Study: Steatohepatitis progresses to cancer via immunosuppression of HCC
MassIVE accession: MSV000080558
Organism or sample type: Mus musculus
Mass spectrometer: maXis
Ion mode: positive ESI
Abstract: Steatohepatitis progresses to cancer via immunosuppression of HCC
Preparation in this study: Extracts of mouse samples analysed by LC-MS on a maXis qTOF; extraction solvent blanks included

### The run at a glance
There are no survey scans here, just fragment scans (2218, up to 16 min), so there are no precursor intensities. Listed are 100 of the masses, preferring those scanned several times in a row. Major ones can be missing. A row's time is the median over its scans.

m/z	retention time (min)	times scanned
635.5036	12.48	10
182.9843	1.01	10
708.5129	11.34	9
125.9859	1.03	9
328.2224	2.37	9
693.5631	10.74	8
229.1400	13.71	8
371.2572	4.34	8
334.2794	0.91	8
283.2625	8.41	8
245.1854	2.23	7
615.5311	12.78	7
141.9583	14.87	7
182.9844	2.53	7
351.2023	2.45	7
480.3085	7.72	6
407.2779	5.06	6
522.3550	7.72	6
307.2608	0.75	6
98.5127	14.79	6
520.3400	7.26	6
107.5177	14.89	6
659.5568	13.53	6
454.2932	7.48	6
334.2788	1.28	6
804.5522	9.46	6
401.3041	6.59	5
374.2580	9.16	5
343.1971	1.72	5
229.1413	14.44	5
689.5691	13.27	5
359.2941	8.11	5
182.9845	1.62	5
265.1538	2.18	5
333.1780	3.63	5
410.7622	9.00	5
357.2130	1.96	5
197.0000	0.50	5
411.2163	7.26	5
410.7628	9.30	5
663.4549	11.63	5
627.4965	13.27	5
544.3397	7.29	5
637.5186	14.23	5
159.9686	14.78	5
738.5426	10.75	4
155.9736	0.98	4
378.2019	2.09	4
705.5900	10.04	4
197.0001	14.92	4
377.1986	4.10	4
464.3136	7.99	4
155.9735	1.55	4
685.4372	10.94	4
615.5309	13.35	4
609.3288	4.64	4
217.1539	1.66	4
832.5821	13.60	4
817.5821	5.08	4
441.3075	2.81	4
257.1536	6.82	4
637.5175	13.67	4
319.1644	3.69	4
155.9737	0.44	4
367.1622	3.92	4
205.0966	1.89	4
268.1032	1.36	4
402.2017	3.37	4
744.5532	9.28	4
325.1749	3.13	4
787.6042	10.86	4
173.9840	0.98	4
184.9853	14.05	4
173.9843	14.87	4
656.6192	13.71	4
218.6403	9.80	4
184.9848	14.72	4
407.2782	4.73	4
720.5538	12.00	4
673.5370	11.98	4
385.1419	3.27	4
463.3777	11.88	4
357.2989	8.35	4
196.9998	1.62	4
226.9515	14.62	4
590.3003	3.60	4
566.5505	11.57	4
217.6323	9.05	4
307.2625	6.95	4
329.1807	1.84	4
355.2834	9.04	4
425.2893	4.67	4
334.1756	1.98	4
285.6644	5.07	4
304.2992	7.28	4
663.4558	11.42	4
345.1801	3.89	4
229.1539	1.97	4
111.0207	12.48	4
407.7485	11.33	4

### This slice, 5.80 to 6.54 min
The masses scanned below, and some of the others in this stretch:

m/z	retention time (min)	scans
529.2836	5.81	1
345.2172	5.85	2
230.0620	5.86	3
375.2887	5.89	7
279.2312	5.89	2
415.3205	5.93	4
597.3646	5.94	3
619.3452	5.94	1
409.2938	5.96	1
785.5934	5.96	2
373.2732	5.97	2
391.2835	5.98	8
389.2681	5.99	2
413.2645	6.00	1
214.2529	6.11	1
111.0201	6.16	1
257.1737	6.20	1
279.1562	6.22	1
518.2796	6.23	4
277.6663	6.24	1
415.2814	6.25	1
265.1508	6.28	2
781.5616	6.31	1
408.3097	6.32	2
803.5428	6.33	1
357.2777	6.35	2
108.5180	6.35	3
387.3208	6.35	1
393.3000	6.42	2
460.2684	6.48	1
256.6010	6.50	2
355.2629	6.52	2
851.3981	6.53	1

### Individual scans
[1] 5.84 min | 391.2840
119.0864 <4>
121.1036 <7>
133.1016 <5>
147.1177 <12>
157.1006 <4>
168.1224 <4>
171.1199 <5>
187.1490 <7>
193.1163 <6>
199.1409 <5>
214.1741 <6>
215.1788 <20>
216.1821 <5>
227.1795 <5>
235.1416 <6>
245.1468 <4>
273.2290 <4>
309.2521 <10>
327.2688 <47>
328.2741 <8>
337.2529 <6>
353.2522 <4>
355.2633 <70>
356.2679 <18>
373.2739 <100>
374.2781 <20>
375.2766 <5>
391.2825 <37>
[M+H]+ of C24H38O4; a weak lead is 12-Ketolithocholic acid, CC(CCC(=O)O)C1CCC2C3CCC4CC(O)CCC4(C)C3CC(=O)C12C or something close to it. Estimated probability 0.52. Class: Steroids and steroid derivatives.
Candidates for C24H38O4 [M+H]+, with the chance of each: 12-Ketolithocholic acid, CC(CCC(=O)O)C1CCC2C3CCC4CC(O)CCC4(C)C3CC(=O)C12C, p=0.24 | 3beta-Hydroxy-11-oxo-5beta-cholan-24-oic Acid, CC(CCC(=O)O)C1CCC2C3CCC4CC(O)CCC4(C)C3C(=O)CC12C, p=0.08 | 3a,7k-chenodeoxy-cholic-acid, CC(CCC(=O)O)C1CCC2C3C(=O)CC4CC(O)CCC4(C)C3CCC12C, p=0.05 | something else, p=0.63
Peak assignments: 391.2825 precursor | 373.2739 C24H37O3+ (loss of H2O) | 355.2633 C24H35O2+ (loss of 2 H2O) | 337.2529 C24H33O+ (loss of 3 H2O) | 327.2688 C23H35O+ (loss of CH2O2 + H2O) | 227.1795 C17H23+ | 215.1788 C16H23+ | 157.1006 C12H13+ | 133.1016 C10H13+

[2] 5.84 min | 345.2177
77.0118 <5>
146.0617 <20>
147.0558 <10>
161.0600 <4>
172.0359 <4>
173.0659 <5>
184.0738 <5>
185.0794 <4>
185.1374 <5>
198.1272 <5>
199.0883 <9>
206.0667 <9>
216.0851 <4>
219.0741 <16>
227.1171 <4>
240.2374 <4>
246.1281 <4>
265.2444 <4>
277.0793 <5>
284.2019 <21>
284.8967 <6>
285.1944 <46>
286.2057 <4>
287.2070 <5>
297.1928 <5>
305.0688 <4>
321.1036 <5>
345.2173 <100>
Best ion formula, uncertain: C20H29N2O3+. A better scan would help confirm this.

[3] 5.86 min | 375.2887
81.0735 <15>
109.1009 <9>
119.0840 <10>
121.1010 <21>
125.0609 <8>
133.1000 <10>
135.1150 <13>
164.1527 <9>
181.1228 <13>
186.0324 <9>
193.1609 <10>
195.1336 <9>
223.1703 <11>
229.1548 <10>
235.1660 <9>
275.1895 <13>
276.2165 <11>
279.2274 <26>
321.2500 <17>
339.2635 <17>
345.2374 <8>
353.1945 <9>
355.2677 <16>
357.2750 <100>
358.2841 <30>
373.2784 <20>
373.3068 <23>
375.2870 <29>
Ion formula C24H39O3+; adduct and structure open.

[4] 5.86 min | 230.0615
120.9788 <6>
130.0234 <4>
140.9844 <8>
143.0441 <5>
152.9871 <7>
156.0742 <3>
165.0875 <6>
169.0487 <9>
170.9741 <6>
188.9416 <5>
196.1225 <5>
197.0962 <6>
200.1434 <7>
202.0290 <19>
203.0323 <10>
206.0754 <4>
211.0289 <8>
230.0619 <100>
Best ion formula, uncertain: C13H12NOS+. The call may need more than this one scan.

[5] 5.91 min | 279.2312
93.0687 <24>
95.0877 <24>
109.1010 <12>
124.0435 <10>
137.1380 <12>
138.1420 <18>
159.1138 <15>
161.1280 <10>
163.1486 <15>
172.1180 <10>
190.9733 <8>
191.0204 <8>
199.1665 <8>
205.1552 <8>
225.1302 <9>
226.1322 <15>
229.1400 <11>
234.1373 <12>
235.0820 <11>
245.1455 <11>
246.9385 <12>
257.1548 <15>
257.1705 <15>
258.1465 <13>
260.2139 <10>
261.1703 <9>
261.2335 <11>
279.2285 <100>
By mass alone: 163.1486 C12H19+, 109.1010 C8H13+.

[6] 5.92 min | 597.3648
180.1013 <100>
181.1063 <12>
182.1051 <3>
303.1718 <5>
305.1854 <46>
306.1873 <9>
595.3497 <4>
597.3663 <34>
[M+H]+ of C33H48N4O6, probably Stercobilinogen, CCC1C(=O)NC(Cc2[nH]c(Cc3[nH]c(CC4NC(=O)C(C)C4CC)c(C)c3CCC(=O)O)c(CCC(=O)O)c2C)C1C. Estimated probability 0.72. Class: Tetrapyrroles and derivatives.
Candidates for C33H48N4O6 [M+H]+, with the chance of each: Stercobilinogen, CCC1C(=O)NC(Cc2[nH]c(Cc3[nH]c(CC4NC(=O)C(C)C4CC)c(C)c3CCC(=O)O)c(CCC(=O)O)c2C)C1C, p=0.72 | something else, p=0.28
Peak assignments: 597.3663 precursor | 305.1854 C17H25N2O3+ | 180.1013 C10H14NO2+

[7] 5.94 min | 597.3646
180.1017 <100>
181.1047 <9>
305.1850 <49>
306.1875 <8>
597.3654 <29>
[M+H]+ of C33H48N4O6, probably Stercobilinogen, CCC1C(=O)NC(Cc2[nH]c(Cc3[nH]c(CC4NC(=O)C(C)C4CC)c(C)c3CCC(=O)O)c(CCC(=O)O)c2C)C1C. Estimated probability 0.72. Class: Tetrapyrroles and derivatives.
Candidates for C33H48N4O6 [M+H]+, with the chance of each: Stercobilinogen, CCC1C(=O)NC(Cc2[nH]c(Cc3[nH]c(CC4NC(=O)C(C)C4CC)c(C)c3CCC(=O)O)c(CCC(=O)O)c2C)C1C, p=0.72 | something else, p=0.28
Peak assignments: 597.3654 precursor | 305.1850 C17H25N2O3+ | 180.1017 C10H14NO2+

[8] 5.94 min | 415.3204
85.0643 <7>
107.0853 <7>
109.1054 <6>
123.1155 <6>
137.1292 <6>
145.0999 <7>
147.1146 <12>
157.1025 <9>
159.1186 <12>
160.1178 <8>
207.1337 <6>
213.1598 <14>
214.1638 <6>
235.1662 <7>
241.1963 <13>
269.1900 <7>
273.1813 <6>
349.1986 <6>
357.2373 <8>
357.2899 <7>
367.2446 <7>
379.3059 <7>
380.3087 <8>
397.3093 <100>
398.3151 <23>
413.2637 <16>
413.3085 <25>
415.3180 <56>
Ion formula C27H43O3+; adduct and structure open.

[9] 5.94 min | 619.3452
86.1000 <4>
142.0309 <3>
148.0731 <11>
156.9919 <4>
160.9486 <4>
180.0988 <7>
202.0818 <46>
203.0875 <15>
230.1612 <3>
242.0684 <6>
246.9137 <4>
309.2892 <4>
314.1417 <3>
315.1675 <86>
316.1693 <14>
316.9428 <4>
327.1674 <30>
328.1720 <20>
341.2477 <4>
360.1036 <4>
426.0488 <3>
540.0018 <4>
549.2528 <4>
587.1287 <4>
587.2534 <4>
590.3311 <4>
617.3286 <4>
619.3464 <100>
Appears at about the same time as scan 6, and together they fit one molecule, C33H48N4O6, as [M+H]+ there and [M+Na]+ here. [M+Na]+ of C33H48N4O6, probably Stercobilinogen, CCC1C(=O)NC(Cc2[nH]c(Cc3[nH]c(CC4NC(=O)C(C)C4CC)c(C)c3CCC(=O)O)c(CCC(=O)O)c2C)C1C. Estimated probability 0.73.
Candidates for C33H48N4O6 [M+Na]+, with the chance of each: Stercobilinogen, CCC1C(=O)NC(Cc2[nH]c(Cc3[nH]c(CC4NC(=O)C(C)C4CC)c(C)c3CCC(=O)O)c(CCC(=O)O)c2C)C1C, p=0.73 | something else, p=0.27
Peak assignments: 619.3464 precursor | 341.2477 C23H33O2+ | 328.1720 C14H27NNaO6+ | 315.1675 C16H24N2NaO3+ | 309.2892 C19H37N2O+ | 242.0684 C14H9N3Na+ | 230.1612 C12H21N3Na+ | 202.0818 C7H12N3O4+ | 180.0988 C8H15NNaO2+ | 148.0731 C7H11NNaO+

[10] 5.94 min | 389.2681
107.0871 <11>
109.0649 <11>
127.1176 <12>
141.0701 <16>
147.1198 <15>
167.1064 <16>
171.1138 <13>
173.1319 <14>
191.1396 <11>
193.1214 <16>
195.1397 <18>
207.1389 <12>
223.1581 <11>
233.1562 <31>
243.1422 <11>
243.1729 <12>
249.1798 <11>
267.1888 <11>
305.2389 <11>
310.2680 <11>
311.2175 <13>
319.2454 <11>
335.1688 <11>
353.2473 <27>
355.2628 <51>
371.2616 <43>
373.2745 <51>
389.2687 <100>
Ion formula C24H37O4+; adduct and structure open.

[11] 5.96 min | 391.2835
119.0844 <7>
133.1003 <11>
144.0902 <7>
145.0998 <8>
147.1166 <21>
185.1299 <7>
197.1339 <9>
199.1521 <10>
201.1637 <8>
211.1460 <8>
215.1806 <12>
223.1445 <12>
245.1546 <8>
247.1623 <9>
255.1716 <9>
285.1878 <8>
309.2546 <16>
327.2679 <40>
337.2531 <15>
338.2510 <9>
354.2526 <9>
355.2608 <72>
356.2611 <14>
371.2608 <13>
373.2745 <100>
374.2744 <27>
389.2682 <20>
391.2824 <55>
[M+H]+ of C24H38O4; probably 12-Ketolithocholic acid, CC(CCC(=O)O)C1CCC2C3CCC4CC(O)CCC4(C)C3CC(=O)C12C or a near isomer. Estimated probability 0.81. Class: Steroids and steroid derivatives.
Candidates for C24H38O4 [M+H]+, with the chance of each: 12-Ketolithocholic acid, CC(CCC(=O)O)C1CCC2C3CCC4CC(O)CCC4(C)C3CC(=O)C12C, p=0.50 | CC(CCC(=O)O)C1CCC2C3CCC4CCCCC4(C)C3C(=O)C(O)C12C, p=0.07 | 3beta-Hydroxy-11-oxo-5beta-cholan-24-oic Acid, CC(CCC(=O)O)C1CCC2C3CCC4CC(O)CCC4(C)C3C(=O)CC12C, p=0.04 | 3a,7k-chenodeoxy-cholic-acid, CC(CCC(=O)O)C1CCC2C3C(=O)CC4CC(O)CCC4(C)C3CCC12C, p=0.04 | 7beta-Hydroxy-12-oxo-5beta-cholan-24-oic Acid, CC(CCC(=O)O)C1CCC2C3C(O)CC4CCCCC4(C)C3CC(=O)C12C, p=0.04 | something else, p=0.31
Peak assignments: 391.2824 precursor | 373.2745 C24H37O3+ (loss of H2O) | 355.2608 C24H35O2+ (loss of 2 H2O) | 337.2531 C24H33O+ (loss of 3 H2O) | 327.2679 C23H35O+ (loss of CH2O2 + H2O) | 201.1637 C15H21+ | 147.1166 C11H15+ | 145.0998 C11H13+ | 133.1003 C10H13+ | 119.0844 C9H11+

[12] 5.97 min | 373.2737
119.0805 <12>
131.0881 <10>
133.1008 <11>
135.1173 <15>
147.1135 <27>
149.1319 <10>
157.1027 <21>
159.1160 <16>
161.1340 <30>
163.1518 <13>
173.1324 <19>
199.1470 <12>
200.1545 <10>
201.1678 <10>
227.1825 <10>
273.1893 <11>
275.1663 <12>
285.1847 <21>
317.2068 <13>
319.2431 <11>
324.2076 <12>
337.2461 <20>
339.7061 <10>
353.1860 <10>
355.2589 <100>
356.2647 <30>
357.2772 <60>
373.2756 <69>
Mass differences fit 3 H2O to 319.2431. By mass alone: 173.1324 C13H17+, 159.1160 C12H15+, 149.1319 C11H17+, 135.1173 C10H15+, 133.1008 C10H13+, 119.0805 C4H11N2O2+.

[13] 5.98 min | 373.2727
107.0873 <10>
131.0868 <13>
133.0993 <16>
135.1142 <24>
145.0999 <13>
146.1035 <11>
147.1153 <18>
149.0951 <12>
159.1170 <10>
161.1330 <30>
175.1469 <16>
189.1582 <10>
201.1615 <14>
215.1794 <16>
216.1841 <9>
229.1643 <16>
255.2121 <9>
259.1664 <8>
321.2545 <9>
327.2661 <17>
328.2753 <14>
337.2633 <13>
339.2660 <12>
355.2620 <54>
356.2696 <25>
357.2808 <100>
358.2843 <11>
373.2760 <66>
Mass differences fit H2O to 355.2620, CH2O2 to 327.2661. By mass alone: 161.1330 C12H17+, 159.1170 C12H15+, 145.0999 C11H13+.

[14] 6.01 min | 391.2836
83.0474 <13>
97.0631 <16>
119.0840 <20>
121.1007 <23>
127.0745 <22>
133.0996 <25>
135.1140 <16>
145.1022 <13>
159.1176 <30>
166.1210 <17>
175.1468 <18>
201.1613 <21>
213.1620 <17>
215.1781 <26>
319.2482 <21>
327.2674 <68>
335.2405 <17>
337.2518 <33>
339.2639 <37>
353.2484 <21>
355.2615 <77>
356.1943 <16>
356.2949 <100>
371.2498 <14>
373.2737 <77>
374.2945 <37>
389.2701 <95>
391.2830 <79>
Ion formula C24H39O4+; adduct and structure open. A better scan would help confirm this.

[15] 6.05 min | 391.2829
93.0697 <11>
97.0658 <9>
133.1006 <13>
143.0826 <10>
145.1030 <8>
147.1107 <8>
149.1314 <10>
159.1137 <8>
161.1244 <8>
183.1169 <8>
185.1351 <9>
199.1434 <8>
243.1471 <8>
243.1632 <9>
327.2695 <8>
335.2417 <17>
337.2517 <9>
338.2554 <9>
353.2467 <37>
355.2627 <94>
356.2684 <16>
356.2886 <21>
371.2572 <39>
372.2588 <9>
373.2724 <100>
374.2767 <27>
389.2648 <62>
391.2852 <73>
Ion formula C24H39O4+; adduct and structure open.

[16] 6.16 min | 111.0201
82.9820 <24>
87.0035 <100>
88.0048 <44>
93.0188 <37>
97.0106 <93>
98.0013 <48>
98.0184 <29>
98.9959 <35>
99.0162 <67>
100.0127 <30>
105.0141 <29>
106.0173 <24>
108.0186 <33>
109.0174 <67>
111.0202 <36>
Best ion formula, uncertain: C2H8O3P+. A better scan would help confirm this. Some main peaks are unassigned, so the spectrum may be mixed.

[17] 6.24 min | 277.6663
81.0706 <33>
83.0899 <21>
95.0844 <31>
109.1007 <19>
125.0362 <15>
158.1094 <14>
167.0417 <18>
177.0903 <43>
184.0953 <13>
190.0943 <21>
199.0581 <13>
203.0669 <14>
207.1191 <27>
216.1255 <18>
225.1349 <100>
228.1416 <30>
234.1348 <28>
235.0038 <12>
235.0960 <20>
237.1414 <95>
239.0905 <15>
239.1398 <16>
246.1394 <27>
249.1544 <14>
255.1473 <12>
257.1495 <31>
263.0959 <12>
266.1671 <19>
No annotation.

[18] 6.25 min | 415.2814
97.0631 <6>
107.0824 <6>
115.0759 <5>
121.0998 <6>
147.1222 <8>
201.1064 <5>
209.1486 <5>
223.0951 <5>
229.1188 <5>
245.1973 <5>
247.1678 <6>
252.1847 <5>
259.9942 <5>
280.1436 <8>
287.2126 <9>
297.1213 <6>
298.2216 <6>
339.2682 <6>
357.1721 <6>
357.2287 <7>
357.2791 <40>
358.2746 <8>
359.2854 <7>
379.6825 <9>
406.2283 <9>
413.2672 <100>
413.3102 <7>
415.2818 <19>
Best ion formula, uncertain: C24H40NaO4+.

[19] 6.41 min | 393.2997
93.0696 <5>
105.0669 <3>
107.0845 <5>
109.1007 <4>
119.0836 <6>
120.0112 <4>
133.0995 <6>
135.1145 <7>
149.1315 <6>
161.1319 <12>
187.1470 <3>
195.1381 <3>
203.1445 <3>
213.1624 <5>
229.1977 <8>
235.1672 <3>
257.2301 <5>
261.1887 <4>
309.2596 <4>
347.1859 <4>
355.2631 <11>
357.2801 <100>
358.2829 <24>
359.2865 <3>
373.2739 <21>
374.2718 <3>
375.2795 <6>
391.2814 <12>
C24H41O4+; most likely C24H40O4 as [M+H]+. No structure assigned. Estimated probability 0.78. Class: Steroids and steroid derivatives.
Candidates for C24H40O4 [M+H]+, with the chance of each: Hyodeoxycholic acid, CC(CCC(=O)O)C1CCC2C3CC(O)C4CC(O)CCC4(C)C3CCC12C, p=0.09 | Deoxycholic acid, CC(CCC(=O)O)C1CCC2C3CCC4CC(O)CCC4(C)C3CC(O)C12C, p=0.06 | something else, p=0.85
Peak assignments: 357.2801 C24H37O2+ (loss of 2 H2O) | 213.1624 C16H21+ | 161.1319 C12H17+ | 149.1315 C11H17+ | 109.1007 C8H13+ | 107.0845 C8H11+ | 93.0696 C7H9+

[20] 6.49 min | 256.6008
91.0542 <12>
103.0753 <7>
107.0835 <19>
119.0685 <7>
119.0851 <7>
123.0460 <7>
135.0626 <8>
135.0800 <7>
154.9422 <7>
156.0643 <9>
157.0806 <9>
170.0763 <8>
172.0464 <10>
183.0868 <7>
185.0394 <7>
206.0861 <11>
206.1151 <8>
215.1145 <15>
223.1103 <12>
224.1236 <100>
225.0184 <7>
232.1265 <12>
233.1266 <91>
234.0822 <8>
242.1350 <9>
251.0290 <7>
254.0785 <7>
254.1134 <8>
Not annotated.

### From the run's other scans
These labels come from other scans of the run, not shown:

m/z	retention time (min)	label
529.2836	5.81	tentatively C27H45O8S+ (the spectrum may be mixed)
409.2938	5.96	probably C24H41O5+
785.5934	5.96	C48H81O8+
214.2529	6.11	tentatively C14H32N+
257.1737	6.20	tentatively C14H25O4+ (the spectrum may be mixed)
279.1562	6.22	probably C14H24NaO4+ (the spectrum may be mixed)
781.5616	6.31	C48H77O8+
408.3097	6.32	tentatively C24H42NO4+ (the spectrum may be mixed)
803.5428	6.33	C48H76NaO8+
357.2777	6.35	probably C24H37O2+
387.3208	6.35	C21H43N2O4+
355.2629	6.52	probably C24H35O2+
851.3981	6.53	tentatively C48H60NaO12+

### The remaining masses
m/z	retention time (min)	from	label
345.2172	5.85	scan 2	tentatively C20H29N2O3+
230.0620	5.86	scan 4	tentatively C13H12NOS+
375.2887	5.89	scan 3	probably C24H39O3+
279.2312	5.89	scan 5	not assigned
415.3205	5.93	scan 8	probably C27H43O3+
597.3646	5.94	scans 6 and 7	likely Stercobilinogen, C33H48N4O6 [M+H]+
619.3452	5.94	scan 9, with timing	probably [M+Na]+ of the molecule that gives 597.3646 (likely Stercobilinogen)
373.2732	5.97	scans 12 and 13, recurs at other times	not assigned (perhaps background, or a peak's tail)
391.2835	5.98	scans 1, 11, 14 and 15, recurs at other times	likely 12-Ketolithocholic acid or an isomer, C24H38O4 [M+H]+ (perhaps background, or a peak's tail)
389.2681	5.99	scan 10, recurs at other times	probably C24H37O4+ (perhaps background, or a peak's tail)
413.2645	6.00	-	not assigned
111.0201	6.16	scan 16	tentatively C2H8O3P+ (the spectrum may be mixed)
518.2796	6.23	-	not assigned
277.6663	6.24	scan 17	not assigned
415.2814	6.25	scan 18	tentatively C24H40NaO4+
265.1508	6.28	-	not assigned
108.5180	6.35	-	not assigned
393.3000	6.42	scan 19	probably C24H40O4 [M+H]+
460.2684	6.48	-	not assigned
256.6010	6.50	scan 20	not assigned

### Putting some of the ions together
- At 5.94 min, 2 masses probably come from one molecule, likely Stercobilinogen (C33H48N4O6): 597.3646 [M+H]+ and 619.3452 [M+Na]+.